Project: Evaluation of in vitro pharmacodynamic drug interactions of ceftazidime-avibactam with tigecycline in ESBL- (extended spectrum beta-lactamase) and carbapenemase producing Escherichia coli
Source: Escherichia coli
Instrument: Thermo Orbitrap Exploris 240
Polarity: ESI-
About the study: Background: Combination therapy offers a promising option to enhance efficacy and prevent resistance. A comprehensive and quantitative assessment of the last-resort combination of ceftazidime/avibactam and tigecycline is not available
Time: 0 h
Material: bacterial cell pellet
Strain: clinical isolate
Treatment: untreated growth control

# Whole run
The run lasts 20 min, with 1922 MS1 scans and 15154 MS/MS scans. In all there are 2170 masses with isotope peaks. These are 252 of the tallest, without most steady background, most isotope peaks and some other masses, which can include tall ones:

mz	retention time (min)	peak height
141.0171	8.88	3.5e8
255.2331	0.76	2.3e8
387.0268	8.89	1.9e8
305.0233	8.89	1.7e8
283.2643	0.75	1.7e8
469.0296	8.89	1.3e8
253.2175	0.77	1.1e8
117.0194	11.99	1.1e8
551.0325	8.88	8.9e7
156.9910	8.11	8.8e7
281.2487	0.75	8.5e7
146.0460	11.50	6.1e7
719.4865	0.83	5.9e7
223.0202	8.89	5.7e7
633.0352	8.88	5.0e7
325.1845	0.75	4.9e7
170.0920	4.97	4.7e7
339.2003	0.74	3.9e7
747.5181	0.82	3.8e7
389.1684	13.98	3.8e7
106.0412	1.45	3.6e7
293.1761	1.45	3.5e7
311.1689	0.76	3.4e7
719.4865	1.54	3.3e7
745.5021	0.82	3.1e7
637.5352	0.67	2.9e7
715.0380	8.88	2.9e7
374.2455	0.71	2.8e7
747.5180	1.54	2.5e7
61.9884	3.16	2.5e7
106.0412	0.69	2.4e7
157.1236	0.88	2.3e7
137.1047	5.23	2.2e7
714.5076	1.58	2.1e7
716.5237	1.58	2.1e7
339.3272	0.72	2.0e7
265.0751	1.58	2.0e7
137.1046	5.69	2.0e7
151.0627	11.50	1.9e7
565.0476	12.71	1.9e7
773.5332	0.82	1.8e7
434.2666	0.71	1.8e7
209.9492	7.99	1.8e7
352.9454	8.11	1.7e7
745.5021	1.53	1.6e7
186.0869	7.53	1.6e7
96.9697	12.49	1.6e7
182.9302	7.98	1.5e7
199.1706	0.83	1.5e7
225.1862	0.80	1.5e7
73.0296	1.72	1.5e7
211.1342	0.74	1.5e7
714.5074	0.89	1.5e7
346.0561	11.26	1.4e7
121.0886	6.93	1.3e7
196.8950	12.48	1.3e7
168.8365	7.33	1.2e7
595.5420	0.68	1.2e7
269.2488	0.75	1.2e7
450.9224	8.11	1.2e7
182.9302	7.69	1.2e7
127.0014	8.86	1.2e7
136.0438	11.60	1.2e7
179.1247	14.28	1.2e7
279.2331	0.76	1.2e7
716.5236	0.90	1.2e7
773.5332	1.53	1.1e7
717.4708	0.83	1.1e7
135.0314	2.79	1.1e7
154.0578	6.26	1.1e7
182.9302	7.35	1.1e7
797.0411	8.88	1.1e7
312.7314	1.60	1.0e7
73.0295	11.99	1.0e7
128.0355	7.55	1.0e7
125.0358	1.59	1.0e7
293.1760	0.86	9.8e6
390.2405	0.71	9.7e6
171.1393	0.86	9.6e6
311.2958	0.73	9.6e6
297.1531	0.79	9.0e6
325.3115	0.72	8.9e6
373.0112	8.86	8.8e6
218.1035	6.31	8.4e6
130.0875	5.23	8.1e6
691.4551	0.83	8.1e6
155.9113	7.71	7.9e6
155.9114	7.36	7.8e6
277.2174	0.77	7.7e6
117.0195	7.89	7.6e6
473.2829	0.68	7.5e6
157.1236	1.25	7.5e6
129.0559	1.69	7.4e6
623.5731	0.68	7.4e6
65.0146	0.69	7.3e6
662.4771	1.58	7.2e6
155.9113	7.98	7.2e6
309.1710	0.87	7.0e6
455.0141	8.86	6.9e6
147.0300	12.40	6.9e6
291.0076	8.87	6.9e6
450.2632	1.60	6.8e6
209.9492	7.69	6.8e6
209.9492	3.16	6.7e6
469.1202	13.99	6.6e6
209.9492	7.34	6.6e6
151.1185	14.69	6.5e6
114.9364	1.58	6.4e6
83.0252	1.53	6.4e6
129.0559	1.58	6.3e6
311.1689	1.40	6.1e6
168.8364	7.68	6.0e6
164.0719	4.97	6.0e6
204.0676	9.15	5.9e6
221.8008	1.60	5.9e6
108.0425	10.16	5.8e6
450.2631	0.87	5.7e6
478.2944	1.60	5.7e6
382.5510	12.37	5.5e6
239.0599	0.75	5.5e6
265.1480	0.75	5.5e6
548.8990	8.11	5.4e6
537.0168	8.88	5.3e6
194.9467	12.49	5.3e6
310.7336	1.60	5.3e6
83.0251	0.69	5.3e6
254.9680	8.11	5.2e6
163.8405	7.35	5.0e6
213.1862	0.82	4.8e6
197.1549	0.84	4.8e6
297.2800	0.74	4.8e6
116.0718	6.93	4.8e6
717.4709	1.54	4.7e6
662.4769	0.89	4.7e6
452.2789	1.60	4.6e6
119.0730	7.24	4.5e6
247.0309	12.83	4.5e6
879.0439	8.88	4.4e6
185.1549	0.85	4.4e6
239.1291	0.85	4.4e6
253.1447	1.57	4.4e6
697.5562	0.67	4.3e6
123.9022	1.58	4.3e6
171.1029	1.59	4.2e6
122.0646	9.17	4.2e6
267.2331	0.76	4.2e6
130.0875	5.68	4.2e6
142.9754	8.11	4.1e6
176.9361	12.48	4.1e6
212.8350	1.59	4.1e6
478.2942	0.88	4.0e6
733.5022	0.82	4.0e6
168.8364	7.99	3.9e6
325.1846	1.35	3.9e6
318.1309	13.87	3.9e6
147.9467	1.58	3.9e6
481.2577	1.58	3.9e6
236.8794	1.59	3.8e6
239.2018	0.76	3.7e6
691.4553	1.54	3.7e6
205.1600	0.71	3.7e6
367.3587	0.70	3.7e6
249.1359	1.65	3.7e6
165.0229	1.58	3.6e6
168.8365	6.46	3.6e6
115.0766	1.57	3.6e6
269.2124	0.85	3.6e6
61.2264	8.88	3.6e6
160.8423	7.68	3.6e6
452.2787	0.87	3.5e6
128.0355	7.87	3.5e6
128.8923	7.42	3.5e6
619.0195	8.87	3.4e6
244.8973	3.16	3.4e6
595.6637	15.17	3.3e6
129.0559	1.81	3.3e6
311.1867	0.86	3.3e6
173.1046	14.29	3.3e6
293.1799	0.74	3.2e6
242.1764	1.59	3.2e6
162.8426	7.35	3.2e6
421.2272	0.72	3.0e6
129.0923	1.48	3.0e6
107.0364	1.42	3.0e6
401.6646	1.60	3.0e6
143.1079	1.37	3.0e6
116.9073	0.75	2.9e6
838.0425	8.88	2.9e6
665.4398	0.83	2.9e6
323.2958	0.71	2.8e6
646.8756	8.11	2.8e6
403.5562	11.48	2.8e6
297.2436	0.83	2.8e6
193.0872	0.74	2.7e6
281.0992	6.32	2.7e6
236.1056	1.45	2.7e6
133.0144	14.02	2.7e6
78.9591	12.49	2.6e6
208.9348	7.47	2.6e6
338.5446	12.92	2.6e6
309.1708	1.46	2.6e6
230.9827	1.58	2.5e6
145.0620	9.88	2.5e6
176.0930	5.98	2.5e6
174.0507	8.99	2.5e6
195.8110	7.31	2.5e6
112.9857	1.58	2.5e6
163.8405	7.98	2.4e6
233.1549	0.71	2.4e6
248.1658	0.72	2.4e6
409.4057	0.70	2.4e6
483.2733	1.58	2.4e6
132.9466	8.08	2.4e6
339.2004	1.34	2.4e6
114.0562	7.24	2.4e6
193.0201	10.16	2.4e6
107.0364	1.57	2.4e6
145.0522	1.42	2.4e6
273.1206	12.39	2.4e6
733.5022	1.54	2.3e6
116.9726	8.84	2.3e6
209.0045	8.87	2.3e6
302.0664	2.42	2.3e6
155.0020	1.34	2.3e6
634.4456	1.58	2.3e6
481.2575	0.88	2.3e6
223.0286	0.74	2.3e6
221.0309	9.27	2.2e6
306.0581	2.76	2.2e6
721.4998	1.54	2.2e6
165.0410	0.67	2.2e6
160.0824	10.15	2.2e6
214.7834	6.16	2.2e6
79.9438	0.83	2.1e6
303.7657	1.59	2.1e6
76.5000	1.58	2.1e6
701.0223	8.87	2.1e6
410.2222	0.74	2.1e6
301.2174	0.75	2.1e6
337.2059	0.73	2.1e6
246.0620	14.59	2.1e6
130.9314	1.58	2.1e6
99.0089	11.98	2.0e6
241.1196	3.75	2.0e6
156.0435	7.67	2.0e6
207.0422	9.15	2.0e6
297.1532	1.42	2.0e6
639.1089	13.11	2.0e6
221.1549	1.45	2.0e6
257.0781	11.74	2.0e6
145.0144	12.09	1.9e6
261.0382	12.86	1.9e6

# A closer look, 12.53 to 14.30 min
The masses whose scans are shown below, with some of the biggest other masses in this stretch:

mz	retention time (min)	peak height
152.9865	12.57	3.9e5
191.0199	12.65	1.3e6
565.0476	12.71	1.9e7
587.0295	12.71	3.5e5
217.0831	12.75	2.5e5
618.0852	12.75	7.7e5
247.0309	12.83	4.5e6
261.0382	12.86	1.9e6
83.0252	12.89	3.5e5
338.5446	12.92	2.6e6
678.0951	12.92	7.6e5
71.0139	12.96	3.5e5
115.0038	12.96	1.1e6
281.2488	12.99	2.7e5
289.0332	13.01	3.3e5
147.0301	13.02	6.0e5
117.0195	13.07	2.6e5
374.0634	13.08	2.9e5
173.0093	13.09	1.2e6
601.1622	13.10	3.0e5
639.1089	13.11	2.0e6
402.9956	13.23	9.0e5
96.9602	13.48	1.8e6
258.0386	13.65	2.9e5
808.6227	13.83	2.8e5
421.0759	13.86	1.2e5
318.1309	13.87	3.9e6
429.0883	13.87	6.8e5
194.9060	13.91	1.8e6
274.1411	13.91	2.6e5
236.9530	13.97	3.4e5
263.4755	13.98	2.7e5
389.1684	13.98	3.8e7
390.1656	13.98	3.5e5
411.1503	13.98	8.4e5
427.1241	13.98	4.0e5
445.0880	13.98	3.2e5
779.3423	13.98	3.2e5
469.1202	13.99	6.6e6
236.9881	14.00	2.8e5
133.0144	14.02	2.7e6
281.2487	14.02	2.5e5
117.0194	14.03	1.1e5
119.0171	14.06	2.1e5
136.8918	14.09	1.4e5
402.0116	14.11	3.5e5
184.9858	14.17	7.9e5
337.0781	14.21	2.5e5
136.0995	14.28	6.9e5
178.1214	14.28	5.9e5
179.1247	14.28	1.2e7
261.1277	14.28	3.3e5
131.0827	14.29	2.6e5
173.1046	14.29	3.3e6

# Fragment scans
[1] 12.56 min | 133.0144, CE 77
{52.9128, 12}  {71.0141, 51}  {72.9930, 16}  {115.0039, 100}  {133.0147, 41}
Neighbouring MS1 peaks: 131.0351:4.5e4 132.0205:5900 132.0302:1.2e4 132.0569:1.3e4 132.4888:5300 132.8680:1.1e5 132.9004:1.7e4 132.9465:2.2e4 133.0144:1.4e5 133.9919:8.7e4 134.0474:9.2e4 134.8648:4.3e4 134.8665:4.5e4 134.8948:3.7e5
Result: The ion is C4H5O5-.
Peak assignments: m/z 71.0141 C3H3O2- loss of CH2O3 | m/z 72.9930 C2HO3- loss of C2H4O2 | m/z 115.0039 C4H3O4- loss of H2O | m/z 133.0147 C4H5O5- precursor

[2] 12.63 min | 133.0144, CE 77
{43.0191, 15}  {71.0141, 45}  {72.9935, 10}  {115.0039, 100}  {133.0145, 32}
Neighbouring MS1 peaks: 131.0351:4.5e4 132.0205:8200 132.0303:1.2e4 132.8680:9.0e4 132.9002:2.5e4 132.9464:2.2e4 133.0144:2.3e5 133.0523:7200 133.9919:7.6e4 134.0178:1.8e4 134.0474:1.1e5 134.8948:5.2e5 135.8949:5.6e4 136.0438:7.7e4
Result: The ion is C4H5O5-.
Peak assignments: m/z 43.0191 C2H3O- loss of C2H2O4 | m/z 71.0141 C3H3O2- loss of CH2O3 | m/z 72.9935 C2HO3- loss of C2H4O2 | m/z 115.0039 C4H3O4- loss of H2O | m/z 133.0145 C4H5O5- precursor

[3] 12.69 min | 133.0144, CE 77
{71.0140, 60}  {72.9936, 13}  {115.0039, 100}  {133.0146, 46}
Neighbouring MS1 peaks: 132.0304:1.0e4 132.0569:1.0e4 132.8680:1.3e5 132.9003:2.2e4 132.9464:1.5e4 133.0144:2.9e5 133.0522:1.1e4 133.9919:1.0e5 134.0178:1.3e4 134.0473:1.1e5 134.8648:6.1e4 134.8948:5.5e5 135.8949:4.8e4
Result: The ion is C4H5O5-.
Peak assignments: m/z 71.0140 C3H3O2- loss of CH2O3 | m/z 72.9936 C2HO3- loss of C2H4O2 | m/z 115.0039 C4H3O4- loss of H2O | m/z 133.0146 C4H5O5- precursor

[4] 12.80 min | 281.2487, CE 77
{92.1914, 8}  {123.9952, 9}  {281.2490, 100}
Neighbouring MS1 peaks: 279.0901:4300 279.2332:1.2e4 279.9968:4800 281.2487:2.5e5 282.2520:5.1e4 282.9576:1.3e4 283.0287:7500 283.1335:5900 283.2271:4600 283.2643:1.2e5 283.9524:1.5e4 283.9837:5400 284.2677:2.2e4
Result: The ion is C18H33O2-. This scan alone may not settle the call.

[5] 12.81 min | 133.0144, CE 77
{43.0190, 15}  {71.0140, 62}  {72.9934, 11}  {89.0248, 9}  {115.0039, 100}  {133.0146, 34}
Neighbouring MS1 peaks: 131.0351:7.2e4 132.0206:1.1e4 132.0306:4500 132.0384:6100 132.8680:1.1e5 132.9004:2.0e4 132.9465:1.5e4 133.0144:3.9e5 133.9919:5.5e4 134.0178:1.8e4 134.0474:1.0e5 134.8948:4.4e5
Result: [M-H]-, C4H6O5, O=C(O)CC(O)C(=O)O, Malic acid [level 2] Isomers are not excluded.
Peak assignments: m/z 43.0190 C2H3O- loss of C2H2O4 | m/z 71.0140 C3H3O2- loss of CH2O3 | m/z 72.9934 C2HO3- loss of C2H4O2 | m/z 89.0248 C3H5O3- loss of CO2 | m/z 115.0039 C4H3O4- loss of H2O | m/z 133.0146 C4H5O5- precursor

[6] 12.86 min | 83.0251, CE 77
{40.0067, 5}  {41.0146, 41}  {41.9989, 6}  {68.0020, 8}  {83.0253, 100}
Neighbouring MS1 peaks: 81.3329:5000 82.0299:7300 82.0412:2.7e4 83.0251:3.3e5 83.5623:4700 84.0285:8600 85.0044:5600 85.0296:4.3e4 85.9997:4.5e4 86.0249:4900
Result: Likely formula C3H4N2O ([M-H]-, ion C3H3N2O-).
Peak assignments: m/z 41.9989 CNO- loss of C2H3N | m/z 68.0020 C2N2O-• | m/z 83.0253 C3H3N2O- precursor
Chance of each structure for C3H4N2O [M-H]-: N-cyanoacetamide, CC(=O)NC#N, p=43% | none of these, p=57%

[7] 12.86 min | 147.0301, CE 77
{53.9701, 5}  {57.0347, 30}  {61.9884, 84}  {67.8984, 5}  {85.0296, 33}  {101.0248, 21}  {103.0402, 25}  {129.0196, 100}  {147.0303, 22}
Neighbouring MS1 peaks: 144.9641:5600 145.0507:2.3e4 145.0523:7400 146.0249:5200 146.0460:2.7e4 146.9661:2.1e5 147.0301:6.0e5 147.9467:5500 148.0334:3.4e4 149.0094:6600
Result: [M-H]-, C5H8O5, O=C(O)CCC(O)C(=O)O, 2-Hydroxyglutaric acid [level 2].
Peak assignments: m/z 57.0347 C3H5O- loss of C2H2O4 | m/z 85.0296 C4H5O2- loss of CH2O3 | m/z 101.0248 C4H5O3- loss of CH2O2 | m/z 103.0402 C4H7O3- loss of CO2 | m/z 129.0196 C5H5O4- loss of H2O | m/z 147.0303 C5H7O5- precursor

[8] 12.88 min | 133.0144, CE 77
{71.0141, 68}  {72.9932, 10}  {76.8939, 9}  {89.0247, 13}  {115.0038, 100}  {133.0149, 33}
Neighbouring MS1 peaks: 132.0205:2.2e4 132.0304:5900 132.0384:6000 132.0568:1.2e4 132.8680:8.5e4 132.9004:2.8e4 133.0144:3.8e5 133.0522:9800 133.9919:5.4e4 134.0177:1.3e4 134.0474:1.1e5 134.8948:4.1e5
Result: The ion is C4H5O5-.
Peak assignments: m/z 71.0141 C3H3O2- loss of CH2O3 | m/z 72.9932 C2HO3- loss of C2H4O2 | m/z 89.0247 C3H5O3- loss of CO2 | m/z 115.0038 C4H3O4- loss of H2O | m/z 133.0149 C4H5O5- precursor

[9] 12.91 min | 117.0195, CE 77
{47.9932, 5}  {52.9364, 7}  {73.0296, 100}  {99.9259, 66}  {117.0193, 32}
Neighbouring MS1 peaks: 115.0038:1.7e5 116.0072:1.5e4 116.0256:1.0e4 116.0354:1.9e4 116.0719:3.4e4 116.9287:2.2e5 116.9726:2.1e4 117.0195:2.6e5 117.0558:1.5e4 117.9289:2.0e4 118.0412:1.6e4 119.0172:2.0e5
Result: The ion is C4H5O4-.
Peak assignments: m/z 73.0296 C3H5O2- loss of CO2 | m/z 117.0193 C4H5O4- precursor

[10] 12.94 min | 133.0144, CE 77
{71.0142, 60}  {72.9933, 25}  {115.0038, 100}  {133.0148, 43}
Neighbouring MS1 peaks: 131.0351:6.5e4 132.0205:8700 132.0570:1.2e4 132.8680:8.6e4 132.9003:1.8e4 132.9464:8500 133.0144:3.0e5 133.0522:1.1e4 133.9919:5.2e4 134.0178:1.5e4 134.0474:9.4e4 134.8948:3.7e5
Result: The ion is C4H5O5-.
Peak assignments: m/z 71.0142 C3H3O2- loss of CH2O3 | m/z 72.9933 C2HO3- loss of C2H4O2 | m/z 115.0038 C4H3O4- loss of H2O | m/z 133.0148 C4H5O5- precursor

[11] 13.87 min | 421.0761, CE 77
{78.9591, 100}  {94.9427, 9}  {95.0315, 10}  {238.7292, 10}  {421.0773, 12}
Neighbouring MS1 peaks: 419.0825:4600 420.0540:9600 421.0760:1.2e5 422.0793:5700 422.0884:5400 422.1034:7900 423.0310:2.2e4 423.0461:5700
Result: Likely Trehalose-6-Phosphate, O=P(O)(O)OCC1OC(OC2OC(CO)C(O)C(O)C2O)C(O)C(O)C1O or a close isomer (C12H23O14P, [M-H]-). Class: Organooxygen compounds. This scan alone may not settle the call.
Peak assignments: m/z 78.9591 O3P- | m/z 421.0773 C12H22O14P- precursor
Chance of each structure for C12H23O14P [M-H]-: Trehalose-6-Phosphate, O=P(O)(O)OCC1OC(OC2OC(CO)C(O)C(O)C2O)C(O)C(O)C1O, p=32% | maltose 1-phosphate, O=P(O)(O)OC1OC(CO)C(OC2OC(CO)C(O)C(O)C2O)C(O)C1O, p=12% | O=P(O)(O)OC1C(O)C(CO)OC1(CO)OC1OC(CO)C(O)C(O)C1O, p=11% | O=P(O)(OC1OC(CO)C(O)C(O)C1O)OC1OC(CO)C(O)C(O)C1O, p=7% | O=P(O)(O)OC1C(O)C(CO)OC(OC2OC(CO)C(O)C(O)C2O)C1O, p=5% | none of these, p=33%

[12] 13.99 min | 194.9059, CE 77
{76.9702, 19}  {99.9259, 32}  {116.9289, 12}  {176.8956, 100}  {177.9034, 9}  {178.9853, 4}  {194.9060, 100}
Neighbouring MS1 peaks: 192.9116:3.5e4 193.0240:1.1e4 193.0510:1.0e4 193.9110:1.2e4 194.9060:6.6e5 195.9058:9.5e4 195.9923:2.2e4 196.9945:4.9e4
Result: Likely inorganic or metal-containing ion.

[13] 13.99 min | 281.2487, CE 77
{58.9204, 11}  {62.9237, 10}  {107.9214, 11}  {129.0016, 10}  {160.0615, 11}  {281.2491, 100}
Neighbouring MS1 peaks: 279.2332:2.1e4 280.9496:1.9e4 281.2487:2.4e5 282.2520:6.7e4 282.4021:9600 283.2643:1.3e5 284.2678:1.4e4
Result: The ion is C18H33O2-.

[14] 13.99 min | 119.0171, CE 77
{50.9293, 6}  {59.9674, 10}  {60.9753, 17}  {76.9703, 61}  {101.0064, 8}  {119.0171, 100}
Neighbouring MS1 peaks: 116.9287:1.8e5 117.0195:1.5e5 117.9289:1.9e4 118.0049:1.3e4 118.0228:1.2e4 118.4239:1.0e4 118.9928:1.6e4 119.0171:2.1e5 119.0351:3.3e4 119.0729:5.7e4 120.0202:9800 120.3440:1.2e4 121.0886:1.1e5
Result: Best ion formula, uncertain: C4H7O2S-.
Peak assignments: m/z 60.9753 CHOS- loss of C3H6O | m/z 76.9703 CHO2S- loss of C3H6 | m/z 101.0064 C4H5OS- loss of H2O | m/z 119.0171 C4H7O2S- precursor

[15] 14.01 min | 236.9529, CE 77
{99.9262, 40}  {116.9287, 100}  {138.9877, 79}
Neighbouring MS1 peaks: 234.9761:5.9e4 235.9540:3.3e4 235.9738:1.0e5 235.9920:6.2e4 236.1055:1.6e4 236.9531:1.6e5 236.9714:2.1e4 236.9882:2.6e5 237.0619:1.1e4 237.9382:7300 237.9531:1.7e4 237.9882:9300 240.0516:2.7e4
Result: Likely inorganic or metal-containing ion. The spectrum may be mixed.

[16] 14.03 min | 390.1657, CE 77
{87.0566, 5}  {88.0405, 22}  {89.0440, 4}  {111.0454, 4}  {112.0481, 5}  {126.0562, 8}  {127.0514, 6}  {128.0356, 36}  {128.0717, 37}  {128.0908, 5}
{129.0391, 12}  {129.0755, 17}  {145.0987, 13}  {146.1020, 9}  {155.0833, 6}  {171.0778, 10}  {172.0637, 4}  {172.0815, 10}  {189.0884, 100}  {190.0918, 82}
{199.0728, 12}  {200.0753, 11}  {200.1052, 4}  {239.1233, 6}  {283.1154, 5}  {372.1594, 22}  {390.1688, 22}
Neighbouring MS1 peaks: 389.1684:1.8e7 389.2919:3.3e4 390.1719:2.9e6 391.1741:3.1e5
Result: Unknown. The spectrum may be mixed.

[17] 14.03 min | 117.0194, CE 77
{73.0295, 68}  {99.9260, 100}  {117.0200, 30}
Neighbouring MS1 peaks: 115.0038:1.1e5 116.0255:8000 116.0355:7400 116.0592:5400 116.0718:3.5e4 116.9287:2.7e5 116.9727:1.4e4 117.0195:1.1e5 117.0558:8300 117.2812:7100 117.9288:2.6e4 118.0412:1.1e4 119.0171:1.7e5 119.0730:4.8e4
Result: The ion is C4H5O4-. The spectrum may be mixed.

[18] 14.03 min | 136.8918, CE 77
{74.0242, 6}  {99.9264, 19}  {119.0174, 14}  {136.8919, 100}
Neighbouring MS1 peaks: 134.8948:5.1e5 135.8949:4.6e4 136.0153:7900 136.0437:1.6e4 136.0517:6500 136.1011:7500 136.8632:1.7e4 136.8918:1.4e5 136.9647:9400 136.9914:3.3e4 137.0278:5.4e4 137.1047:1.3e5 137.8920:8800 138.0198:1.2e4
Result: Likely inorganic or metal-containing ion. This scan alone may not settle the call. The spectrum may be mixed.

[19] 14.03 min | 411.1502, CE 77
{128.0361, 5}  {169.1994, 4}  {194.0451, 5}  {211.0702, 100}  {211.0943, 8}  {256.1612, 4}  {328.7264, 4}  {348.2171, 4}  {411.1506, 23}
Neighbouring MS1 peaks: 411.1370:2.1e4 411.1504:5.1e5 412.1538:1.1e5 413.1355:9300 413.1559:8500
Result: Likely alanyl-gamma-glutamyl-meso-diaminopimelic acid, CC(N)C(=O)NC(CCC(=O)NC(CCCC(N)C(=O)O)C(=O)O)C(=O)O or a close isomer (C15H26N4O8, [M+Na-2H]-). Another ion of the same compound would help confirm this.
Peak assignments: m/z 128.0361 C5H6NO3- | m/z 211.0702 C7H12N2NaO4- | m/z 211.0943 C6H15N2O6- | m/z 411.1506 C15H24N4NaO8- precursor

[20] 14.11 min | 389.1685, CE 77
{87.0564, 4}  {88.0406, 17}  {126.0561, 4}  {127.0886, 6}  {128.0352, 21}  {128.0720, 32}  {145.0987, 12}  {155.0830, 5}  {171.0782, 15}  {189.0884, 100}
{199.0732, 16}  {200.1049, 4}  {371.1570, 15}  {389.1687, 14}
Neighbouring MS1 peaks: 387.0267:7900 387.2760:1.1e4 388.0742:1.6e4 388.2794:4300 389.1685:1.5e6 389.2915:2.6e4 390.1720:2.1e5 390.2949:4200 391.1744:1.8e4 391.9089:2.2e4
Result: Appears at about the same time as scan 19, and together they fit one molecule, C15H26N4O8, as [M+Na-2H]- there and [M-H]- here. Likely alanyl-gamma-glutamyl-meso-diaminopimelic acid, CC(N)C(=O)NC(CCC(=O)NC(CCCC(N)C(=O)O)C(=O)O)C(=O)O or a close isomer (C15H26N4O8, [M-H]-).
Peak assignments: m/z 87.0564 C3H7N2O- | m/z 88.0406 C3H6NO2- | m/z 126.0561 C6H8NO2- | m/z 127.0886 C6H11N2O- | m/z 128.0352 C5H6NO3- | m/z 128.0720 C6H10NO2- | m/z 145.0987 C6H13N2O2- | m/z 155.0830 C7H11N2O2- | m/z 171.0782 C7H11N2O3- | m/z 189.0884 C7H13N2O4- | m/z 199.0732 C8H11N2O4- | m/z 200.1049 C8H14N3O3- | m/z 371.1570 C15H23N4O7- loss of H2O | m/z 389.1687 C15H25N4O8- precursor

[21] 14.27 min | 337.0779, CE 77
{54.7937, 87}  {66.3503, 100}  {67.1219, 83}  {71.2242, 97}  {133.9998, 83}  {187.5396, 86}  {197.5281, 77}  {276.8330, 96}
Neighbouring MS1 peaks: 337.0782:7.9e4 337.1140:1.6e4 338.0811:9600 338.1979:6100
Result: The ion is C12H17O11-. This scan alone may not settle the call. Some main peaks are unassigned, so the spectrum may be mixed.

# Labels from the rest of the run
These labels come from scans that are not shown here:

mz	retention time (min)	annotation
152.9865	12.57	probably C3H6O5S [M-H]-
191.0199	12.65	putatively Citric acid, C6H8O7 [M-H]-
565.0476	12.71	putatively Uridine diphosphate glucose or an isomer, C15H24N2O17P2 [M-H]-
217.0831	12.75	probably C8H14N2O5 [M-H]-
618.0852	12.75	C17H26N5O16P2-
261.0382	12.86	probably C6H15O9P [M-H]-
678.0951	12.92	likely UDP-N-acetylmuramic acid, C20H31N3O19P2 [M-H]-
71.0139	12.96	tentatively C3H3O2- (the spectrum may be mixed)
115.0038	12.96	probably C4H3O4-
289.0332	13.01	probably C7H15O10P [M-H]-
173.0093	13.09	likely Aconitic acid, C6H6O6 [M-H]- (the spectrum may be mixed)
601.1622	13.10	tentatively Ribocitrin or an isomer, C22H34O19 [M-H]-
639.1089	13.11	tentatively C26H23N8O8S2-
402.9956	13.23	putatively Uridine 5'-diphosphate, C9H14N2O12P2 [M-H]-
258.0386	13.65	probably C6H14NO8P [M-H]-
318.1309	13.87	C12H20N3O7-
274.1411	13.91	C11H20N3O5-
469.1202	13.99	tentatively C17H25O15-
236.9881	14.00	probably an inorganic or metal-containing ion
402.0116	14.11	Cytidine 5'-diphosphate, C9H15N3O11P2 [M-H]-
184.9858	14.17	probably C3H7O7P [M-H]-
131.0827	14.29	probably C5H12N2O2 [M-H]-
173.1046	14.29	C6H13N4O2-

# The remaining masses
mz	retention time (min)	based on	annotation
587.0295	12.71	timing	probably [M+Na-2H]- of the molecule that gives 565.0476 (putatively Uridine diphosphate glucose or an isomer)
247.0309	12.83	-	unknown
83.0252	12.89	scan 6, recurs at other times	probably C3H4N2O [M-H]- (perhaps background, or a peak's tail)
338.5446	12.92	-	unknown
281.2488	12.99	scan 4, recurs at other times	probably C18H33O2- (perhaps background, or a peak's tail)
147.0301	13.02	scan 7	putatively 2-Hydroxyglutaric acid, C5H8O5 [M-H]-
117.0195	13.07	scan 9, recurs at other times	C4H5O4- (perhaps background, or a peak's tail)
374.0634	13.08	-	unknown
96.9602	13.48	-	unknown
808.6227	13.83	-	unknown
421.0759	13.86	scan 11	likely Trehalose-6-Phosphate or an isomer, C12H23O14P [M-H]-
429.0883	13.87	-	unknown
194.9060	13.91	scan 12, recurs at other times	probably an inorganic or metal-containing ion (perhaps background, or a peak's tail)
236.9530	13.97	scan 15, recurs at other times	probably an inorganic or metal-containing ion (perhaps background, or a peak's tail)
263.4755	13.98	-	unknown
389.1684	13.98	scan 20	likely alanyl-gamma-glutamyl-meso-diaminopimelic acid or an isomer, C15H26N4O8 [M-H]-
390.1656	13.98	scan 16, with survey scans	probably an isotope peak of 389.1684
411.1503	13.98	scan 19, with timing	probably [M+Na-2H]- of the molecule that gives 389.1684 (C15H26N4O8)
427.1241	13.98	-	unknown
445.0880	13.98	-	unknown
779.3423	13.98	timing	probably [2M-H]- of the molecule that gives 389.1684 (C15H26N4O8)
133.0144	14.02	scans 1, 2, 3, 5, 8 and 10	putatively Malic acid, C4H6O5 [M-H]-
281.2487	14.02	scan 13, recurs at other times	probably C18H33O2- (perhaps background, or a peak's tail)
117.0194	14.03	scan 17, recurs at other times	probably C4H5O4- (the spectrum may be mixed) (perhaps background, or a peak's tail)
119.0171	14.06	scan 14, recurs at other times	tentatively C4H7O2S- (perhaps background, or a peak's tail)
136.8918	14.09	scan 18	probably an inorganic or metal-containing ion
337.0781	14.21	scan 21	probably C12H17O11- (the spectrum may be mixed)
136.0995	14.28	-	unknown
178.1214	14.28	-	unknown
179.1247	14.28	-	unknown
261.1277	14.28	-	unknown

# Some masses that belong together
- At 12.71 min, 2 masses probably come from one molecule, putatively Uridine diphosphate glucose or an isomer (C15H24N2O17P2): 565.0476 [M-H]- and 587.0295 [M+Na-2H]-.
- At 13.98 min, 3 masses probably come from one molecule, likely alanyl-gamma-glutamyl-meso-diaminopimelic acid or an isomer (C15H26N4O8): 389.1684 [M-H]-, 411.1503 [M+Na-2H]- and 779.3423 [2M-H]-.